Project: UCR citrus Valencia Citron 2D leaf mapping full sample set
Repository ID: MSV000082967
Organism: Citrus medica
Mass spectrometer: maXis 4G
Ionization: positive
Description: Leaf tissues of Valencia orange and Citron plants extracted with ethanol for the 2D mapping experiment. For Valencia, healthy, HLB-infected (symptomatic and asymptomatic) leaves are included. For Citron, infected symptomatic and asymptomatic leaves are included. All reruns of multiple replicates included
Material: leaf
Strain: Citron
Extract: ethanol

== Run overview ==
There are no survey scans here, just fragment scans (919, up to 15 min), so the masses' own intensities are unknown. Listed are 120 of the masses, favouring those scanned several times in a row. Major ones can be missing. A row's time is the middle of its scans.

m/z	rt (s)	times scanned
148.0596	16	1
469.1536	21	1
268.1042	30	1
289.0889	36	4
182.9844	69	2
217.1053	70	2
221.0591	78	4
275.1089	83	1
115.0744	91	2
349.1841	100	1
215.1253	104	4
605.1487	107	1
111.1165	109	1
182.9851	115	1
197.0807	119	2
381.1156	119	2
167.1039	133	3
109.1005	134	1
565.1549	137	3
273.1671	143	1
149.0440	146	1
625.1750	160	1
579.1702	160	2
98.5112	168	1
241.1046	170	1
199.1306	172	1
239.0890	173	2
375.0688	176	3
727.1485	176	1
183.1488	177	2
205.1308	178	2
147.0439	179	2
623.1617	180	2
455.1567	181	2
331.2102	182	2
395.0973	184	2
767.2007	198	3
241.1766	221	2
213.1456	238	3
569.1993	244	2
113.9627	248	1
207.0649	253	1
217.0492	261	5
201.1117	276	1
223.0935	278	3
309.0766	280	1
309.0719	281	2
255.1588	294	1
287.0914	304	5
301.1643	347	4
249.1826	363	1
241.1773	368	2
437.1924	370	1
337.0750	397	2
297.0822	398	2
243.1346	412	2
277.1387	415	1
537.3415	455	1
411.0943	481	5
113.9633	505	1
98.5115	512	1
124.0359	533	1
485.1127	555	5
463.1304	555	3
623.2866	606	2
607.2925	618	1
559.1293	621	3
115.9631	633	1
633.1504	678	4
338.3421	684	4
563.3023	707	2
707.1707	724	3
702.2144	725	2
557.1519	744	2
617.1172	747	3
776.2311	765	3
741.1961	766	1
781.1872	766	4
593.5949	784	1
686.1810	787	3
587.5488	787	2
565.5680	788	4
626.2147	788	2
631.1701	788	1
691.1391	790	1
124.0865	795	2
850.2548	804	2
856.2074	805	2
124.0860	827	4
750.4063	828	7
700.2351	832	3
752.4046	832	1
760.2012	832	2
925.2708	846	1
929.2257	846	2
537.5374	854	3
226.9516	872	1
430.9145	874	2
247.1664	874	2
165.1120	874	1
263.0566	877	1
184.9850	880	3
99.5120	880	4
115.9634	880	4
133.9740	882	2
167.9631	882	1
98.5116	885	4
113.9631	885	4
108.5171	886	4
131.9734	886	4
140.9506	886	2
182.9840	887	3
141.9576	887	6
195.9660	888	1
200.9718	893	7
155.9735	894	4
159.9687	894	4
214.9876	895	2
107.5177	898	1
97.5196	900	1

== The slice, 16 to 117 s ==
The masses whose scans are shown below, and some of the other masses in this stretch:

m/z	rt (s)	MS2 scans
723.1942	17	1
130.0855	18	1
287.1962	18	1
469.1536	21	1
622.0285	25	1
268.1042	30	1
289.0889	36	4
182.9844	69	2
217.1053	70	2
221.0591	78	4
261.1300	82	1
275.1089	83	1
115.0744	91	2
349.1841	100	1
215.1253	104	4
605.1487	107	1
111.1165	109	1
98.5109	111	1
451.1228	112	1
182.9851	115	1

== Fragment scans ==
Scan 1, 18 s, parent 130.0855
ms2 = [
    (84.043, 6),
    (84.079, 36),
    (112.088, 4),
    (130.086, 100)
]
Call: Likely formula C6H11NO2 ([M+H]+, ion C6H12NO2+). Confidence 0.94.
Assigned peaks: 130.086 = precursor; 84.079 = C5H10N+; 84.043 = C4H6NO+

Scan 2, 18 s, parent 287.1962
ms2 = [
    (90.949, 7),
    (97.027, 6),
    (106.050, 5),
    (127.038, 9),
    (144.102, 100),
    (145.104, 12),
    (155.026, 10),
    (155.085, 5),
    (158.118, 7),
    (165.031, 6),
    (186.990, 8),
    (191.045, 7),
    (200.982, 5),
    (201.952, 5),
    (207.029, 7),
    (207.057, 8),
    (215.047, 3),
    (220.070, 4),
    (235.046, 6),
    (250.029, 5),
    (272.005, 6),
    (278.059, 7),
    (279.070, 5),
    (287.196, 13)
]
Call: Best ion formula, uncertain: C14H27N2O4+. Confidence 0.61.
Assigned peaks: 287.196 = precursor; 158.118 = C8H16NO2+; 155.085 = C12H11+; 144.102 = C7H14NO2+; 127.038 = C6H7O3+; 106.050 = C3H8NO3+; 97.027 = C5H5O2+

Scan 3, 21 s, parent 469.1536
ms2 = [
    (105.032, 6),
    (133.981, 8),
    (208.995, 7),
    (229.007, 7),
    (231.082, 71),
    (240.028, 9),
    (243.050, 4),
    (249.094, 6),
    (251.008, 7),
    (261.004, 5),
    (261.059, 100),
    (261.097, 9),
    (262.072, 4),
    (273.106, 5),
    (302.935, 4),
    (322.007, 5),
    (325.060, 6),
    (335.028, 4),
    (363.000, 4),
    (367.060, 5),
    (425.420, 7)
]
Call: Formula candidates: C23H25N4O5S+ 0.15.

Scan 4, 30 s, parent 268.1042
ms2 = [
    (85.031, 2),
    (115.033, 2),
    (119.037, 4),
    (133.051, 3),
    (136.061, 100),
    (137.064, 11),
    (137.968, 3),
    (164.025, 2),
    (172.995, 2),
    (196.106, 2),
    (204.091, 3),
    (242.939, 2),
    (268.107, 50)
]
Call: Neutral losses: C5H8O4 to 136.061.

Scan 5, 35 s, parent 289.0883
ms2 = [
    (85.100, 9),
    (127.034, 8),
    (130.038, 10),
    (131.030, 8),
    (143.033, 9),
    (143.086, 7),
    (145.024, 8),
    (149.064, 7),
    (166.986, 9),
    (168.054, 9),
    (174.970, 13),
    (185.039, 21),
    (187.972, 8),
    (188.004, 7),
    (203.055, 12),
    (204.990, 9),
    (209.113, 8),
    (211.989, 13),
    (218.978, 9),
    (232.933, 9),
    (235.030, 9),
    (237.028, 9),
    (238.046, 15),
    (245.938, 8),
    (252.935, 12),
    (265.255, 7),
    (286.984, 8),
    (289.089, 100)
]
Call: Best ion formula, uncertain: C10H18NaO8+. This scan alone may not settle the call.

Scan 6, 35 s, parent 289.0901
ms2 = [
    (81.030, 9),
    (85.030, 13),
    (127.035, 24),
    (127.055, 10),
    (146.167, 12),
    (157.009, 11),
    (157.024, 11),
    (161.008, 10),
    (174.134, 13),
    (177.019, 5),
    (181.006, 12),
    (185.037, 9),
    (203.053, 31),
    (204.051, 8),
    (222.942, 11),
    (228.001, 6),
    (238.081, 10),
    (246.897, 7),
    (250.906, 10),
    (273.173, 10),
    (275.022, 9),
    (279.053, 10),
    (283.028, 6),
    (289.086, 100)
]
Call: Best ion formula, uncertain: C10H18NaO8+. This scan alone may not settle the call.

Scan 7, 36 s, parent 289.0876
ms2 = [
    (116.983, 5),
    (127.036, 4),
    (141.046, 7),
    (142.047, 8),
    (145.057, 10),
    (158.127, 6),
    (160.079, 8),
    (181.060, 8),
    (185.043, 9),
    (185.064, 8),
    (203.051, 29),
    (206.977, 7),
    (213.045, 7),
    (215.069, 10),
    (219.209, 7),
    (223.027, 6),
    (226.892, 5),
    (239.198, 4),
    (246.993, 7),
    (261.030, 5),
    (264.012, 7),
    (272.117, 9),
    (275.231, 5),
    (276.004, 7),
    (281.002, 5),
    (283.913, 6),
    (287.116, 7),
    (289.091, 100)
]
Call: Best ion formula, uncertain: C10H18NaO8+. This scan alone may not settle the call.

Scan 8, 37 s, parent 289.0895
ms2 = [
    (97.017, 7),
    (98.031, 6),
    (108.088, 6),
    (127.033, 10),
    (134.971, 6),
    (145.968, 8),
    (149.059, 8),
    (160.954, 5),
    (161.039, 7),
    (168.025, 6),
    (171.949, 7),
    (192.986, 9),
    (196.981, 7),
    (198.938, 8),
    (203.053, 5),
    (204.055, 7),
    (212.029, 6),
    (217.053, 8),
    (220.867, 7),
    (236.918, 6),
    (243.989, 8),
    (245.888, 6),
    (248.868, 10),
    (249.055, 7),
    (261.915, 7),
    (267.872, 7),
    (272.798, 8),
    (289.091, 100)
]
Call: Best ion formula, uncertain: C10H18NaO8+. This scan alone may not settle the call.

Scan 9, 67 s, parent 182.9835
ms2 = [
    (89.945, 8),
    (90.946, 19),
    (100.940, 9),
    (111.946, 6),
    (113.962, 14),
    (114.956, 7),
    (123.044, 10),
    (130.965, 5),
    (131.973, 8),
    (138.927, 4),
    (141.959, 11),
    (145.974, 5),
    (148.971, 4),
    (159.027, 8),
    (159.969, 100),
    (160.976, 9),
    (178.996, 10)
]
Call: Likely inorganic or metal-containing ion. This scan alone may not settle the call. Confidence 0.67.

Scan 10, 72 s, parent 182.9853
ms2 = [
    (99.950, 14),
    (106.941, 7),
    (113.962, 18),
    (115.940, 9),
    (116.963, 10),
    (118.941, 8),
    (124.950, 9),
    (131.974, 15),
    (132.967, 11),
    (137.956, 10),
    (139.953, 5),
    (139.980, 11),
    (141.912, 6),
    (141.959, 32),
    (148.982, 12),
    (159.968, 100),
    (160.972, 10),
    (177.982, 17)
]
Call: Likely inorganic or metal-containing ion. Confidence 0.80.

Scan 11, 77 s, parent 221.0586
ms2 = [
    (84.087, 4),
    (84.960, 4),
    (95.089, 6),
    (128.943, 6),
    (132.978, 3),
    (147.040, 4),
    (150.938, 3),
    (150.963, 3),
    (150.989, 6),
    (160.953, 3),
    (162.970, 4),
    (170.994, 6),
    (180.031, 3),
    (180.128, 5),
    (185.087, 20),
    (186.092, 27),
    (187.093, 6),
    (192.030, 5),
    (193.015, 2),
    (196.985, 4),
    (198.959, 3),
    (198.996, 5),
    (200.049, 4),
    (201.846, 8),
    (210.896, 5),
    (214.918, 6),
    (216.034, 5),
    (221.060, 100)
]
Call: Ion formula C10H10ClN4+; adduct and structure open. This scan alone may not settle the call.

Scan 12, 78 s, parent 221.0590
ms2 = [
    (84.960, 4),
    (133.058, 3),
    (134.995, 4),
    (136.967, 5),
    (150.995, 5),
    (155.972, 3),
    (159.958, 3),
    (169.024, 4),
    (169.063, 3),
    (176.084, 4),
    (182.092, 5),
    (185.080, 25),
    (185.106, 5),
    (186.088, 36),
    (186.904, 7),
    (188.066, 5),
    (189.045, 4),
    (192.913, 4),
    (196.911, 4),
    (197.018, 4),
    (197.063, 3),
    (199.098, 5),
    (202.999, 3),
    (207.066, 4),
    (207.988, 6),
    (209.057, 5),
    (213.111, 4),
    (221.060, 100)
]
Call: Best ion formula, uncertain: C10H10ClN4+.

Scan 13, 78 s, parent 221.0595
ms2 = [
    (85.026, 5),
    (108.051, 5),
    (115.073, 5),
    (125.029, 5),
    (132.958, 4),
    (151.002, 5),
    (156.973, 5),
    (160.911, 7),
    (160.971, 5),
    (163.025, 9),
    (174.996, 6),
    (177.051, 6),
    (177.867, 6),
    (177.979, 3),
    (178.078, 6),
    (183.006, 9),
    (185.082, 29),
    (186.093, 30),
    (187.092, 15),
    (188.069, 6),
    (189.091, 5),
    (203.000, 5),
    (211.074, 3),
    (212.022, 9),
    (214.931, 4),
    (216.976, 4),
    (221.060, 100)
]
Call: Ion formula C10H10ClN4+; adduct and structure open. This scan alone may not settle the call.

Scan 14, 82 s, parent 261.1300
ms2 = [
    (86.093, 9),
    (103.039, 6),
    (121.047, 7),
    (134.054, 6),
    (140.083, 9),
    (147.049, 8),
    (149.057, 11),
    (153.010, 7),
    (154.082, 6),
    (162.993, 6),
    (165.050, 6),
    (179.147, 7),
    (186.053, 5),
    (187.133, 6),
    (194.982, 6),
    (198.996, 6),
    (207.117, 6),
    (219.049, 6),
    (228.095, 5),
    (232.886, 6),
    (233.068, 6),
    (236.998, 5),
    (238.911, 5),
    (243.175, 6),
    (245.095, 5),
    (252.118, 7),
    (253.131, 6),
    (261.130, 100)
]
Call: Ion formula C10H22NaO6+; adduct and structure open. This ion alone may not settle the call.

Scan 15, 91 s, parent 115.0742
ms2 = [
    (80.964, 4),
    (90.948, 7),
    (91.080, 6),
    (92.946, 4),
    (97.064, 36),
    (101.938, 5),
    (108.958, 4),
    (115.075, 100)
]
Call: Likely formula C6H10O2 ([M+H]+, ion C6H11O2+). This scan alone may not settle the call. Confidence 0.89.
Possible structures for C6H10O2 [M+H]+ (probability): Gamma-Caprolactone, CCC1CCC(=O)O1 (0.13); 5-Hexanolide, CC1CCCC(=O)O1 (0.04); Cyclopentanecarboxylic acid, O=C(O)C1CCCC1 (0.04); Hexane-2,5-dione, CC(=O)CCC(C)=O (0.04); 4-Methyl-2-pentenoic acid, CC(C)C=CC(=O)O (0.03); none of these (0.72)
Assigned peaks: 115.075 = precursor; 97.064 = C6H9O+

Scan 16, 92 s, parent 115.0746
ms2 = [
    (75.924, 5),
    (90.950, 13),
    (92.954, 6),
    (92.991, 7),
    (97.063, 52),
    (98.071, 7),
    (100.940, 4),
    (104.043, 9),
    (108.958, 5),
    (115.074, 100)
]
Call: Likely formula C6H10O2 ([M+H]+, ion C6H11O2+). This scan alone may not settle the call. Confidence 0.90.
Possible structures for C6H10O2 [M+H]+ (probability): Gamma-Caprolactone, CCC1CCC(=O)O1 (0.13); 5-Hexanolide, CC1CCCC(=O)O1 (0.04); Cyclopentanecarboxylic acid, O=C(O)C1CCCC1 (0.04); Hexane-2,5-dione, CC(=O)CCC(C)=O (0.04); 4-Methyl-2-pentenoic acid, CC(C)C=CC(=O)O (0.03); none of these (0.72)
Assigned peaks: 115.074 = precursor; 97.063 = C6H9O+

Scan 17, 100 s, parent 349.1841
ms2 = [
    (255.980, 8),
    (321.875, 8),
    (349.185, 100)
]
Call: Best ion formula, uncertain: C14H30NaO8+. This ion alone may not settle the call.

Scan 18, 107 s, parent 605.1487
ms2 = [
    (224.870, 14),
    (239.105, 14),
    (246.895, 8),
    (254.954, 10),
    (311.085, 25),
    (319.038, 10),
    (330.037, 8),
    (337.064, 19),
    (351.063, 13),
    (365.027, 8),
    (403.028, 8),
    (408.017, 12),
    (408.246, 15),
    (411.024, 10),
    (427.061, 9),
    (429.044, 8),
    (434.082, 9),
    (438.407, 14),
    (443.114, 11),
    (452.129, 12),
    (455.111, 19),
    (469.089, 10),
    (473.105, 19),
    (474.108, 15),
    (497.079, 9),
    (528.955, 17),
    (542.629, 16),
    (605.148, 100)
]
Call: Best ion formula, uncertain: C26H30NaO15+. Confidence 0.57.
Assigned peaks: 605.148 = precursor; 473.105 = C21H22NaO11+; 429.044 = C18H14NaO11+; 427.061 = C19H16NaO10+; 365.027 = C17H10NaO8+; 337.064 = C17H14NaO6+

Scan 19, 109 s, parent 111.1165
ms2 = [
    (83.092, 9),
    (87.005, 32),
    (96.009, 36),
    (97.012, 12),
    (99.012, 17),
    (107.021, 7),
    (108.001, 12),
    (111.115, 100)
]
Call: Best ion formula, uncertain: C8H15+. This scan alone may not settle the call.

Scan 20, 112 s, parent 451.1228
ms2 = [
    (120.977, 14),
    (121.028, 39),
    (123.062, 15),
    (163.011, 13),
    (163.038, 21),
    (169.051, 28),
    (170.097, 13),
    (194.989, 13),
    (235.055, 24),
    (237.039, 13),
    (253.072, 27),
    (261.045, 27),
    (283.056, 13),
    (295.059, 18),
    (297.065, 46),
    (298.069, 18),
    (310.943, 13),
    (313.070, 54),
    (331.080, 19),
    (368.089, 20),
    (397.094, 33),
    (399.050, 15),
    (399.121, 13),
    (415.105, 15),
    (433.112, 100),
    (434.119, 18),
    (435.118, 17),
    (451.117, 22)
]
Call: Likely formula C21H22O11 ([M+H]+, ion C21H23O11+). Confidence 0.95.
Possible structures for C21H22O11 [M+H]+ (probability): O=C1CC(O)(c2ccc(O)cc2)Oc2c1c(O)cc(O)c2C1OC(CO)C(O)C(O)C1O (0.17); O=C(C=C(O)c1ccc(O)cc1)c1c(O)cc(O)c(C2OC(CO)C(O)C(O)C2O)c1O (in silico) (0.07); O=C1C=C(c2ccc(O)c(O)c2)OC2C(C3OC(CO)C(O)C(O)C3O)=C(O)C=C(O)C12 (0.07); none of these (0.69)
Assigned peaks: 451.117 = precursor; 433.112 = C21H21O10+; 397.094 = C21H17O8+; 331.080 = C17H15O7+; 313.070 = C17H13O6+; 261.045 = C6H13O11+; 253.072 = C12H13O6+; 237.039 = C11H9O6+; 163.038 = C9H7O3+; 121.028 = C7H5O2+

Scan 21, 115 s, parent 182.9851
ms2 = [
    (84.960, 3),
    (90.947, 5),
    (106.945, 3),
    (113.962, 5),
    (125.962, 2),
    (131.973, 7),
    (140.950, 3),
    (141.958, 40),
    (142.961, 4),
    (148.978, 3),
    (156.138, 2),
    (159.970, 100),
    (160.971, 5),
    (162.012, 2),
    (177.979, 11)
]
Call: Likely inorganic or metal-containing ion. Confidence 0.80.

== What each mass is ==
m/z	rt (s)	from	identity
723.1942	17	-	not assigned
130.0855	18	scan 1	probably C6H11NO2 [M+H]+
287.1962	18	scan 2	tentatively C14H27N2O4+
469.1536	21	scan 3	not assigned
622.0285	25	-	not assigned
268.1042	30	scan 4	not assigned
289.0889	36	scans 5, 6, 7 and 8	tentatively C10H18NaO8+
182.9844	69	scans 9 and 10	probably an inorganic or metal-containing ion
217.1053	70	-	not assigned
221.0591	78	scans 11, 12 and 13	probably C10H10ClN4+
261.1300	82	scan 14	probably C10H22NaO6+
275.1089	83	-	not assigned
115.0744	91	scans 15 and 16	probably C6H10O2 [M+H]+
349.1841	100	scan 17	tentatively C14H30NaO8+
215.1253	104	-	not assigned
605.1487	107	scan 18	tentatively C26H30NaO15+
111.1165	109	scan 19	tentatively C8H15+
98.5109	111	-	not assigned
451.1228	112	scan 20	probably C21H22O11 [M+H]+
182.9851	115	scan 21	probably an inorganic or metal-containing ion